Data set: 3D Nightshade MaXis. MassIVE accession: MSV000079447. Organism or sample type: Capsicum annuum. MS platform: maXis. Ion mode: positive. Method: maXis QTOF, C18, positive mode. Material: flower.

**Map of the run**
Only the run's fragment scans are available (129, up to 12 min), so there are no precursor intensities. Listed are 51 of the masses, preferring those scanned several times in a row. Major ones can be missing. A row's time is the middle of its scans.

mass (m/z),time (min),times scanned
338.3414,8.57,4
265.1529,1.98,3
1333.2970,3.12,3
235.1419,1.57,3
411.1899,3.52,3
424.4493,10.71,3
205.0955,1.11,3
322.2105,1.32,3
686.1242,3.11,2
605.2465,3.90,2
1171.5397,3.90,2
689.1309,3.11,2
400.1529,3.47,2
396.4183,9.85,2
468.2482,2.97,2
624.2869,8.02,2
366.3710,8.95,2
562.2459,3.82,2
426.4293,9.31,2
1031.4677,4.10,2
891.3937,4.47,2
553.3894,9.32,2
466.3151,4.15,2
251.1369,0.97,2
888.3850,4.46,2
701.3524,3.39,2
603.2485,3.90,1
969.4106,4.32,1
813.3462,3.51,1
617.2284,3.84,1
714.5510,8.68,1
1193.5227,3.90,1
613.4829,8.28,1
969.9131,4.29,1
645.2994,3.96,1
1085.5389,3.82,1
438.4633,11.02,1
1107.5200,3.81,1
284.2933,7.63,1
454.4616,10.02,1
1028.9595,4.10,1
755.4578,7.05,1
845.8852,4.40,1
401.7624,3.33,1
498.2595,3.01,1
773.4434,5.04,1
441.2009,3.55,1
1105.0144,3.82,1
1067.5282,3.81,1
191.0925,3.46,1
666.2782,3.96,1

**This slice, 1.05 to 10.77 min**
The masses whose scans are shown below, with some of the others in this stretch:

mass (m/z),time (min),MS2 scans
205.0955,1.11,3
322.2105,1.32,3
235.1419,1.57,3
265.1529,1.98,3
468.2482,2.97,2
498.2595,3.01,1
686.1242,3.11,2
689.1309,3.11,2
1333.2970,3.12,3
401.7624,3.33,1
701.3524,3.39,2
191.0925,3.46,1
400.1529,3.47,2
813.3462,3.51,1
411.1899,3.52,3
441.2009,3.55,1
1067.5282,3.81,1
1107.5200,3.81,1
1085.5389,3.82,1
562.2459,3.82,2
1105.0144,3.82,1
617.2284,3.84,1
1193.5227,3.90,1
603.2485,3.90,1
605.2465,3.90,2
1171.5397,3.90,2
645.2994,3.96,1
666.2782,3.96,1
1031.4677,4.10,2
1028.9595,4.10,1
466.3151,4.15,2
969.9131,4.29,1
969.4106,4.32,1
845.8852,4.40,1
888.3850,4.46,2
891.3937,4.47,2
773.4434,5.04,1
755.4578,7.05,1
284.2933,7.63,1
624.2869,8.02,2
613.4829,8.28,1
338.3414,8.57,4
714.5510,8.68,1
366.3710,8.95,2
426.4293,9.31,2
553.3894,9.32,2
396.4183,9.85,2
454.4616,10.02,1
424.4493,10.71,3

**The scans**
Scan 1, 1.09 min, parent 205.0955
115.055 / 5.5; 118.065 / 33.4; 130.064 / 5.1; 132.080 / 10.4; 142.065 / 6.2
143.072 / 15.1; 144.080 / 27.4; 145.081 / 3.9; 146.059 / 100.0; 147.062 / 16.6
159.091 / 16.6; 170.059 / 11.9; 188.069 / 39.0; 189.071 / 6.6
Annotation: [M+H]+, C11H12N2O2, NC(Cc1c[nH]c2ccccc12)C(=O)O, Tryptophan [level 2]. Class: Organoheterocyclic compounds / Indoles and derivatives.
Annotated peaks:
115.055 C9H7+
118.065 C8H8N+
130.064 C9H8N+ indolylmethyl (quinolinium)
132.080 C9H10N+
142.065 C10H8N+
144.080 C10H10N+
146.059 C9H8NO+
159.091 C10H11N2+ tryptophan immonium
170.059 C11H8NO+

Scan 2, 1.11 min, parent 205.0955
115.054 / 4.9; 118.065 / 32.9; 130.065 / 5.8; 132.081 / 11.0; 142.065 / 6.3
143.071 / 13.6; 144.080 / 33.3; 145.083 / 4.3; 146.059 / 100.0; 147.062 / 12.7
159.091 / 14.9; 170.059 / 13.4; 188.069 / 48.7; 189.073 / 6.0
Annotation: Tryptophan, C11H12N2O2, [M+H]+, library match (level 2). SMILES NC(Cc1c[nH]c2ccccc12)C(=O)O. (Organoheterocyclic compounds / Indoles and derivatives).
Annotated peaks:
115.054 C9H7+
118.065 C8H8N+
130.065 C9H8N+ indolylmethyl (quinolinium)
132.081 C9H10N+
142.065 C10H8N+
144.080 C10H10N+
146.059 C9H8NO+
159.091 C10H11N2+ tryptophan immonium
170.059 C11H8NO+
188.069 C11H10NO2+

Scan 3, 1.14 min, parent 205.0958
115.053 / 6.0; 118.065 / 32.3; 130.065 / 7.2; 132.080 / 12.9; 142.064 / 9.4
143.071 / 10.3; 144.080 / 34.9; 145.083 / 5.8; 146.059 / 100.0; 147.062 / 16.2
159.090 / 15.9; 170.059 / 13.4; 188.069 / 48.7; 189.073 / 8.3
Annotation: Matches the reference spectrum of Tryptophan. Formula C11H12N2O2, ion [M+H]+, structure NC(Cc1c[nH]c2ccccc12)C(=O)O. Compound class: Organoheterocyclic compounds > Indoles and derivatives.
Annotated peaks:
115.053 C9H7+
118.065 C8H8N+
130.065 C9H8N+ indolylmethyl (quinolinium)
132.080 C9H10N+
142.064 C10H8N+
144.080 C10H10N+
146.059 C9H8NO+
159.090 C10H11N2+ tryptophan immonium
170.059 C11H8NO+
188.069 C11H10NO2+

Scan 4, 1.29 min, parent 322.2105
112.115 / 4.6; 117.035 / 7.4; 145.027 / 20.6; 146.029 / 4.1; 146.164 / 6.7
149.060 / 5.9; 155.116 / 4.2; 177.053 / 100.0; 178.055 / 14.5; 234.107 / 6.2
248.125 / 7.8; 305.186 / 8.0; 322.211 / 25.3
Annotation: Likely formula C17H27N3O3 ([M+H]+, ion C17H28N3O3+). Estimated probability 1.00. Likely class: Phenols.
Annotated peaks:
117.035 C8H5O+
146.164 C7H20N3+
149.060 C9H9O2+
305.186 C17H25N2O3+
322.211 precursor

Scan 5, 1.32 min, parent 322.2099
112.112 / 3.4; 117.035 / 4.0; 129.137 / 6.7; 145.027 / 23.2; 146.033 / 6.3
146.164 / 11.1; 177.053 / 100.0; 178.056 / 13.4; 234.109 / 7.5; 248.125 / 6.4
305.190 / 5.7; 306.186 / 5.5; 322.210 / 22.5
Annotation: Likely formula C17H27N3O3 ([M+H]+, ion C17H28N3O3+). Estimated probability 1.00. Likely class: Phenols.
Annotated peaks:
117.035 C8H5O+
146.164 C7H20N3+
322.210 precursor

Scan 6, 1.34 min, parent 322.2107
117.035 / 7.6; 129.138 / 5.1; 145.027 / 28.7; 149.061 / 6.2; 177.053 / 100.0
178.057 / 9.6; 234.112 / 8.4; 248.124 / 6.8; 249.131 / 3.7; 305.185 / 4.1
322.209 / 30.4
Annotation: Likely formula C17H27N3O3 ([M+H]+, ion C17H28N3O3+). Estimated probability 1.00. Likely class: Phenols.
Annotated peaks:
117.035 C8H5O+
129.138 C7H17N2+
234.112 C13H16NO3+
305.185 C17H25N2O3+
322.209 precursor

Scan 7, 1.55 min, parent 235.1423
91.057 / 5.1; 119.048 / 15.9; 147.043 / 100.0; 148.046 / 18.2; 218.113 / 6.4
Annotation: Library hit: Coumaroyl putrescin; C13H18N2O2; [M+H]+; NCCCCNC(=O)C=Cc1ccc(O)cc1. Belongs to Phenylpropanoids and polyketides > Cinnamic acids and derivatives.
Annotated peaks:
147.043 C9H7O2+ coumaroyl acylium

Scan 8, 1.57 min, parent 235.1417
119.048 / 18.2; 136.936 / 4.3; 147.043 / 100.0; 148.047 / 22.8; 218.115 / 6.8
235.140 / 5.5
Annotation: Likely formula C13H18N2O2 ([M+H]+, ion C13H19N2O2+). Estimated probability 0.99. Likely class: Cinnamic acids and derivatives.
Annotated peaks:
119.048 C8H7O+
147.043 C9H7O2+

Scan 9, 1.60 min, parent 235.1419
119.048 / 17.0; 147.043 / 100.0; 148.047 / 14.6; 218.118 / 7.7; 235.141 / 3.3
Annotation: Likely formula C13H18N2O2 ([M+H]+, ion C13H19N2O2+). Estimated probability 0.99. Likely class: Cinnamic acids and derivatives.
Annotated peaks:
119.048 C8H7O+
147.043 C9H7O2+
218.118 C13H16NO2+
235.141 precursor

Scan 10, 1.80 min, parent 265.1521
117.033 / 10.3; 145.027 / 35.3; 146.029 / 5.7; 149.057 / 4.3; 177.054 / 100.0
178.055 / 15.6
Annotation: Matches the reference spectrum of Feruloylputrescine. Formula C14H20N2O3, ion [M+H]+, structure COc1cc(C=CC(=O)NCCCCN)ccc1O. Compound class: Cinnamic acids and derivatives.
Annotated peaks:
117.033 C8H5O+
177.054 C10H9O3+ feruloyl acylium

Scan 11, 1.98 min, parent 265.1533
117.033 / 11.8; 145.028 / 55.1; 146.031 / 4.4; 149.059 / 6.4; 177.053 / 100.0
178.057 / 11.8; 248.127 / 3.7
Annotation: Putatively Feruloylputrescine (C14H20N2O3, [M+H]+): COc1cc(C=CC(=O)NCCCCN)ccc1O A positional isomer or stereoisomer could give the same spectrum. (Phenylpropanoids and polyketides / Cinnamic acids and derivatives).
Annotated peaks:
117.033 C8H5O+
145.028 C9H5O2+
149.059 C9H9O2+
177.053 C10H9O3+ feruloyl acylium
248.127 C14H18NO3+

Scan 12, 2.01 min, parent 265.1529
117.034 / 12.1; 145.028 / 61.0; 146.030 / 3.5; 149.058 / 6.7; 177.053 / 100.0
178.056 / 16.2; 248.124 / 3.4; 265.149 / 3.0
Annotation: Putatively Feruloylputrescine (C14H20N2O3, [M+H]+): COc1cc(C=CC(=O)NCCCCN)ccc1O. Belongs to Phenylpropanoids and polyketides / Cinnamic acids and derivatives.
Annotated peaks:
117.034 C8H5O+
145.028 C9H5O2+
177.053 C10H9O3+ feruloyl acylium

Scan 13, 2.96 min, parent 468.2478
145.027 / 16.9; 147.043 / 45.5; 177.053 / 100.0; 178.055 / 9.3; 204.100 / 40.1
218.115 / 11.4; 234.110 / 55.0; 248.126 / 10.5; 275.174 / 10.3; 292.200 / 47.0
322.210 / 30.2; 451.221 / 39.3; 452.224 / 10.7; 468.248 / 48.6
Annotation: Composition C26H34N3O5+; not identified further. Estimated probability 1.00.
Annotated peaks:
234.110 C8H16N3O5+
248.126 C9H18N3O5+
275.174 C16H23N2O2+
322.210 C17H28N3O3+
451.221 C26H31N2O5+
468.248 precursor

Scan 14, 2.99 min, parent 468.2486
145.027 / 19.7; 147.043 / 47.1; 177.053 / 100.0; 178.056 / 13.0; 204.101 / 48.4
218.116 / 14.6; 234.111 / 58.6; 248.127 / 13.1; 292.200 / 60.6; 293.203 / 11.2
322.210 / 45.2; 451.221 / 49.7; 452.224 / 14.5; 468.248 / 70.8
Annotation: Composition C26H34N3O5+; not identified further. Estimated probability 1.00.
Annotated peaks:
147.043 C9H7O2+
177.053 C10H9O3+
204.101 C12H14NO2+
218.116 C13H16NO2+
234.111 C13H16NO3+
248.127 C14H18NO3+
322.210 C17H28N3O3+
451.221 C26H31N2O5+
468.248 precursor

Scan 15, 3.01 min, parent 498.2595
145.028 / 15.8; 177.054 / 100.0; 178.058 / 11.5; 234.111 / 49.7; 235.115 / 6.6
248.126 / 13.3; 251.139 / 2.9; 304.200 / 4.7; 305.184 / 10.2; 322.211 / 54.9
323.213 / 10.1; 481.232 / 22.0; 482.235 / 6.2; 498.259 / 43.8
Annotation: Composition C27H36N3O6+; not identified further. Estimated probability 1.00. Likely class: Phenols.
Annotated peaks:
145.028 C9H5O2+
177.054 C10H9O3+
234.111 C13H16NO3+
304.200 C17H26N3O2+
322.211 C17H28N3O3+
481.232 C27H33N2O6+
498.259 precursor

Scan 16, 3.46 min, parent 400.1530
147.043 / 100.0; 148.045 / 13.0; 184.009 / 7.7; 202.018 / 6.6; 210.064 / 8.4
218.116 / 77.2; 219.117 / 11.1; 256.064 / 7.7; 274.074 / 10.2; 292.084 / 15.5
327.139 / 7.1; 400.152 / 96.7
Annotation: Tentative formulas, best first: C17H26N3O6S+, score 0.18.

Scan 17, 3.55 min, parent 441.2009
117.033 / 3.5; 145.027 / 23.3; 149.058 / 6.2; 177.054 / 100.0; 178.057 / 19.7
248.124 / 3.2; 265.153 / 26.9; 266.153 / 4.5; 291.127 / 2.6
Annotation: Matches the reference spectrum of Diferuloyl putrescine. Formula C24H28N2O6, ion [M+H]+, structure N(CCCCNC(=O)C=Cc1ccc(O)c(OC)c1)C(=O)C=Cc1ccc(O)c(OC)c1. Isomers are not excluded. (Phenols).
Annotated peaks:
117.033 C8H5O+
149.058 C9H9O2+
177.054 C10H9O3+ feruloyl acylium
265.153 C14H21N2O3+
266.153 C18H20NO+

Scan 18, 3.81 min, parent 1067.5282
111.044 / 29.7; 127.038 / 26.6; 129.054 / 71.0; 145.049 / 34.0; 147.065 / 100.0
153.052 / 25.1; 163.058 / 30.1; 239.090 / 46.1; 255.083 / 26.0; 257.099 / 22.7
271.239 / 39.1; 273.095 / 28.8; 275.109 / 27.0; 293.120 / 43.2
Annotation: Composition C50H83O24+; not identified further. Estimated probability 0.99. Likely class: Prenol lipids.
Annotated peaks:
111.044 C6H7O2+
127.038 C6H7O3+
129.054 C6H9O3+
145.049 C6H9O4+
147.065 C6H11O4+
239.090 C12H15O5+
273.095 C12H17O7+

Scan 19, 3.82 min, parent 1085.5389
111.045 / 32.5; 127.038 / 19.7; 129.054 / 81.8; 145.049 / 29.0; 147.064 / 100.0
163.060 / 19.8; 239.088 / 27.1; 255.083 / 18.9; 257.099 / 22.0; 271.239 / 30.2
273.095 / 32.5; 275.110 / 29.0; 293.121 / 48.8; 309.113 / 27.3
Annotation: Formula C50H84O25, ion [M+H]+. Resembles Capsianoside ii (C=CC(C)(CCC=C(C)CCC=C(C)CCC=C(C)COC1OC(C)C(O)C(OC2OC(COC3OC(C)C(O)C(O)C3O)C(O)C(O)C2O)C1O)OC1OC(CO)C(O)C(O)C1OC1OC(CO)C(O)C(O)C1O) but not peak for peak; possibly an isomer. Class: Lipids and lipid-like molecules > Prenol lipids.
Annotated peaks:
127.038 C6H7O3+
129.054 C6H9O3+
145.049 C6H9O4+
147.064 C6H11O4+
163.060 C6H11O5+
273.095 C12H17O7+
293.121 C12H21O8+

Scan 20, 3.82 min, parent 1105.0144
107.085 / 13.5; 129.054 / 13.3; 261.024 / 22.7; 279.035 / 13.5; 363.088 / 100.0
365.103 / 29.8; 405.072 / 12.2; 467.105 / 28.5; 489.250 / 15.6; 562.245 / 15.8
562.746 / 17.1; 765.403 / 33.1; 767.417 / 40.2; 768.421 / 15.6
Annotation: Unknown.

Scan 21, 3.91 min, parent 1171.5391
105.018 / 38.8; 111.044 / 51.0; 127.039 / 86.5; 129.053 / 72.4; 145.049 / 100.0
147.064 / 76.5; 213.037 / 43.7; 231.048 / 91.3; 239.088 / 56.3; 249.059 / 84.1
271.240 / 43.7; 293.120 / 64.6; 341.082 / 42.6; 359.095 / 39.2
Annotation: Composition C53H87O28+; not identified further. Estimated probability 0.91. Likely class: Prenol lipids.
Annotated peaks:
105.018 C3H5O4+
111.044 C6H7O2+
127.039 C6H7O3+
129.053 C6H9O3+
145.049 C6H9O4+
147.064 C6H11O4+
231.048 C9H11O7+
249.059 C9H13O8+
271.240 C20H31+
293.120 C12H21O8+
341.082 C22H13O4+
359.095 C15H19O10+

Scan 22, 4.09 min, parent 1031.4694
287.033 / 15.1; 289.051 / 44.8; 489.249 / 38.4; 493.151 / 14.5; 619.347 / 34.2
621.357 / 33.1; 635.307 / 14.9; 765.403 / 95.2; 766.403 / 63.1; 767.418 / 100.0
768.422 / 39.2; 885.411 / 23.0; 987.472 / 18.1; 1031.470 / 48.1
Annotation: Precursor loses C6H10O4 to 885.411.

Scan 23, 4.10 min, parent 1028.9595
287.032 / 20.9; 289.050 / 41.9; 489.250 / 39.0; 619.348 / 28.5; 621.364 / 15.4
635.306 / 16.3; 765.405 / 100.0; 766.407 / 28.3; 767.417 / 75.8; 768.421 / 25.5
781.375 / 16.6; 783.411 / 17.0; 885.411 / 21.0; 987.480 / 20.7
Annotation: Best ion formula, uncertain: C66H126NO6+. Much of the strong signal is not assigned to this ion.

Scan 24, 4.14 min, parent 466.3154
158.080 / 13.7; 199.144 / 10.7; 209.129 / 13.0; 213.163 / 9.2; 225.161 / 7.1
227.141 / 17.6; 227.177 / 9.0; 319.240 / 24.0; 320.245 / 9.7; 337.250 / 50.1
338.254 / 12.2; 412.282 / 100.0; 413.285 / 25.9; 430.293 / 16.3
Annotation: [M+H]+ of C26H43NO6. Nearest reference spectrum glycocholic acid, CC(CCC(=O)NCC(=O)O)C1CCC2C3C(O)CC4CC(O)CCC4(C)C3CC(O)C12C; the fit is partial, so an isomer is as likely. Belongs to Lipids and lipid-like molecules / Steroids and steroid derivatives.
Annotated peaks:
158.080 C7H12NO3+
213.163 C16H21+
319.240 C24H31+
337.250 C24H33O+
430.293 C26H40NO4+

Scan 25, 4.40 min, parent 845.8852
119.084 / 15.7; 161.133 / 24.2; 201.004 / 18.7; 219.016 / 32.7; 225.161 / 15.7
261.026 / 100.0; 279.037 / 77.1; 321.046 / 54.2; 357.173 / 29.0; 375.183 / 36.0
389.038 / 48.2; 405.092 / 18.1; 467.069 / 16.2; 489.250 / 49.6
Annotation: By mass alone: 161.133 C12H17+.

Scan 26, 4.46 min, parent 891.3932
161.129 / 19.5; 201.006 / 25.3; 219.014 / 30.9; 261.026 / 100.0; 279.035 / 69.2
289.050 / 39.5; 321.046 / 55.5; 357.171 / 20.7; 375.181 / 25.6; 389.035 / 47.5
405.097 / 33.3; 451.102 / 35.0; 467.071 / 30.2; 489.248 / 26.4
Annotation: Unassigned.

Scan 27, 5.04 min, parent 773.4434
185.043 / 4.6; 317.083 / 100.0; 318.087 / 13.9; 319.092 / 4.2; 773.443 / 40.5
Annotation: Composition C41H66NaO12+; not identified further. Estimated probability 0.91. Likely class: Prenol lipids.
Ranked candidates for C41H66O12 [M+Na]+:
CC1(C)CCC2(C(=O)OC3OC(COC4OCC(O)C(O)C4O)C(O)C(O)C3O)CCC3(C)C(=CCC4C5(C)CCC(O)C(C)(C)C5CCC43C)C2C1: 0.06
CC1(C)CCC2(C(=O)O)CCC3(C)C(=CCC4C5(C)CCC(OC6OC(COC7OC(CO)C(O)C7O)C(O)C(O)C6O)C(C)(C)C5CCC43C)C2C1: 0.04
something else: 0.90

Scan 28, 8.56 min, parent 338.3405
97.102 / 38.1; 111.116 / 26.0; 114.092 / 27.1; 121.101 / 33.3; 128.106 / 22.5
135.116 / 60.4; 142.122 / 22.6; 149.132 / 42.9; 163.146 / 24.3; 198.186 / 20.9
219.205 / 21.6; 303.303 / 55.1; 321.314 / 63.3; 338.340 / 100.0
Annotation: Tentative: FA 22:1 amide (C22H43NO, [M+H]+). (fatty acid amide).
Annotated peaks:
97.102 C7H13+
111.116 C8H15+
114.092 C6H12NO+
121.101 C9H13+
128.106 C7H14NO+
135.116 C10H15+
142.122 C8H16NO+
149.132 C11H17+
198.186 C12H24NO+
303.303 C22H39+
321.314 C22H41O+
338.340 precursor

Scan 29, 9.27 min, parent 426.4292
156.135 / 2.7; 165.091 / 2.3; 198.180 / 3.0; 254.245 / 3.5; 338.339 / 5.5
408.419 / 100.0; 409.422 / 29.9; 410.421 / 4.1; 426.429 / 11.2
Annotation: Likely formula C27H55NO2 ([M+H]+, ion C27H56NO2+). Estimated probability 0.98. Likely class: Fatty Acyls.
Ranked candidates for C27H55NO2 [M+H]+:
CCCCCNC(=O)CCCCCCCCCCCCCCCCCCCCCO (in silico): 0.06
CCCCCCCCCCCCCCCCCCCC(O)CC(=O)NCCCCC (in silico): 0.05
CCCCCCCCCC(O)CCCCCCCCCCCC(=O)NCCCCC (in silico): 0.03
something else: 0.86
Annotated peaks:
338.339 C22H44NO+
408.419 C27H54NO+
426.429 precursor

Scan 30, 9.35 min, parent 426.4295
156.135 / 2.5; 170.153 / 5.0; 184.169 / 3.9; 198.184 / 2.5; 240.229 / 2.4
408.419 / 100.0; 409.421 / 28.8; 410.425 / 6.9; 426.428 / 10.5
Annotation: Likely formula C27H55NO2 ([M+H]+, ion C27H56NO2+). Estimated probability 0.97. Likely class: Fatty Acyls.
Ranked candidates for C27H55NO2 [M+H]+:
CCCCCNC(=O)CCCCCCCCCCCCCCCCCCCCCO (in silico): 0.06
CCCCCCCCCCCCCCCCCCCC(O)CC(=O)NCCCCC (in silico): 0.05
CCCCCCCCCC(O)CCCCCCCCCCCC(=O)NCCCCC (in silico): 0.03
something else: 0.86
Annotated peaks:
170.153 C10H20NO+
408.419 C27H54NO+
426.428 precursor

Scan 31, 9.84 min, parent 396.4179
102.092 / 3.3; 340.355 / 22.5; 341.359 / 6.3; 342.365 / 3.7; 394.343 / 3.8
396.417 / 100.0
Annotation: Likely formula C26H53NO ([M+H]+, ion C26H54NO+). Estimated probability 0.93.
Ranked candidates for C26H53NO [M+H]+:
N-(2-methylpropyl)docosanamide, CCCCCCCCCCCCCCCCCCCCCC(=O)NCC(C)C: 0.42
N-butyldocosanamide, CCCCCCCCCCCCCCCCCCCCCC(=O)NCCCC: 0.15
something else: 0.43
Annotated peaks:
102.092 C5H12NO+
340.355 C22H46NO+
396.417 precursor

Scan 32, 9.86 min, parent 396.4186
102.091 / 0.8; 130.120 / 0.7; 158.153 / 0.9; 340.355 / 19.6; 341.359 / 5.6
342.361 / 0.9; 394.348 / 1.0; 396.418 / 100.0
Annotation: Likely formula C26H53NO ([M+H]+, ion C26H54NO+). Estimated probability 0.93.
Ranked candidates for C26H53NO [M+H]+:
N-(2-methylpropyl)docosanamide, CCCCCCCCCCCCCCCCCCCCCC(=O)NCC(C)C: 0.42
N-butyldocosanamide, CCCCCCCCCCCCCCCCCCCCCC(=O)NCCCC: 0.15
something else: 0.43
Annotated peaks:
102.091 C5H12NO+
158.153 C9H20NO+
340.355 C22H46NO+
396.418 precursor

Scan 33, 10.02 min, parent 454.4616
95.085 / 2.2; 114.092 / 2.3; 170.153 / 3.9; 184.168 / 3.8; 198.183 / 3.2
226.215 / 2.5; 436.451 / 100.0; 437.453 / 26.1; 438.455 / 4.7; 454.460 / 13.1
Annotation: Likely formula C29H59NO2 ([M+H]+, ion C29H60NO2+). Estimated probability 0.97. Likely class: Fatty Acyls.
Ranked candidates for C29H59NO2 [M+H]+:
CCCCCCCCCCCCCCCCCCCCCC(O)CC(=O)NCCCCC (in silico): 0.13
CCCCCNC(=O)CCCCCCCCCCCCCCCCCCCCCCCO (in silico): 0.08
something else: 0.79
Annotated peaks:
436.451 C29H58NO+
454.460 precursor

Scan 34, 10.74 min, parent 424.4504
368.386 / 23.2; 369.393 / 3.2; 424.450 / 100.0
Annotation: Composition C28H58NO+; not identified further. Estimated probability 0.99. Likely class: Fatty Acyls.
Annotated peaks:
368.386 C24H50NO+
424.450 precursor

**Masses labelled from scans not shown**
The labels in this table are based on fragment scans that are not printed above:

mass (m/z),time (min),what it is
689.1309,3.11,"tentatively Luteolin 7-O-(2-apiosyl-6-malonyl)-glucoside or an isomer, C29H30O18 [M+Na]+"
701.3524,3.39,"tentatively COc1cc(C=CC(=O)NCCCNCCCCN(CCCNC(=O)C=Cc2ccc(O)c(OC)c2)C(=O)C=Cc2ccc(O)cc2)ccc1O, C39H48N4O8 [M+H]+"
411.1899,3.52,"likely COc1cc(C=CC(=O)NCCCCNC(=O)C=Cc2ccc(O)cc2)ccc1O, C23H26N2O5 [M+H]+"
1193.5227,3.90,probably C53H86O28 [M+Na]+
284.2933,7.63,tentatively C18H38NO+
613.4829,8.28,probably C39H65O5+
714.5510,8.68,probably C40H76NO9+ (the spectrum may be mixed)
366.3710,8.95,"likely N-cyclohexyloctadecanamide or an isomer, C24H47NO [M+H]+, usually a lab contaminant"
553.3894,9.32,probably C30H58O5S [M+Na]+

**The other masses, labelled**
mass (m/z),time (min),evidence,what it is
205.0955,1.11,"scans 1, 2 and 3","putatively Tryptophan, C11H12N2O2 [M+H]+"
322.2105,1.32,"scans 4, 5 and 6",probably C17H27N3O3 [M+H]+
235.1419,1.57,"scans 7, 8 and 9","putatively Coumaroyl putrescin, C13H18N2O2 [M+H]+"
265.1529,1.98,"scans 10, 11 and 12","putatively Feruloylputrescine, C14H20N2O3 [M+H]+"
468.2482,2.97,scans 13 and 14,C26H34N3O5+
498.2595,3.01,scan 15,C27H36N3O6+
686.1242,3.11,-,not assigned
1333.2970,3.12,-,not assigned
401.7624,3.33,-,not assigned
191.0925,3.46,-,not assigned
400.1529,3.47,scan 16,not assigned
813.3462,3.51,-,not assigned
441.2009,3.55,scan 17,"putatively Diferuloyl putrescine, C24H28N2O6 [M+H]+"
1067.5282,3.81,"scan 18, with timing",probably [M+H-H2O]+ of the molecule that gives 1085.5389 (tentatively Capsianoside ii or an isomer)
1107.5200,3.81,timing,probably [M+Na]+ of the molecule that gives 1085.5389 (tentatively Capsianoside ii or an isomer)
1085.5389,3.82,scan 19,"tentatively Capsianoside ii or an isomer, C50H84O25 [M+H]+"
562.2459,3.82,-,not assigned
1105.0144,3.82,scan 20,not assigned
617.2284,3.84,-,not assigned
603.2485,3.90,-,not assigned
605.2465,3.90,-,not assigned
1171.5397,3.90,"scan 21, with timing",probably [M+H]+ of the molecule that gives 1193.5227 (C53H86O28)
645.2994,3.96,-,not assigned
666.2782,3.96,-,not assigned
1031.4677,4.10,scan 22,not assigned
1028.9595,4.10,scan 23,tentatively C66H126NO6+ (the spectrum may be mixed)
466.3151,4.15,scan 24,"tentatively glycocholic acid or an isomer, C26H43NO6 [M+H]+"
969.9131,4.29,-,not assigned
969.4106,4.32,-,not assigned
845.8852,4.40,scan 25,not assigned
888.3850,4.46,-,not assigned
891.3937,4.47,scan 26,not assigned
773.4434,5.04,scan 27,C41H66NaO12+
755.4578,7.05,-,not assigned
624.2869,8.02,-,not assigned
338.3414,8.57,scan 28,"tentatively FA 22:1 amide or an isomer, C22H43NO [M+H]+, usually a lab contaminant"
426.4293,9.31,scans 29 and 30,probably C27H55NO2 [M+H]+
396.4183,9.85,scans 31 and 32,probably C26H53NO [M+H]+
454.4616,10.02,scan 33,probably C29H59NO2 [M+H]+
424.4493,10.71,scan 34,C28H58NO+

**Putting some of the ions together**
- At 3.82 min, 3 masses probably come from one molecule, tentatively Capsianoside ii or an isomer (C50H84O25): 1085.5389 [M+H]+, 1107.5200 [M+Na]+ and 1067.5282 [M+H-H2O]+.
- At 3.90 min, 2 masses probably come from one molecule, C53H86O28: 1193.5227 [M+Na]+ and 1171.5397 [M+H]+.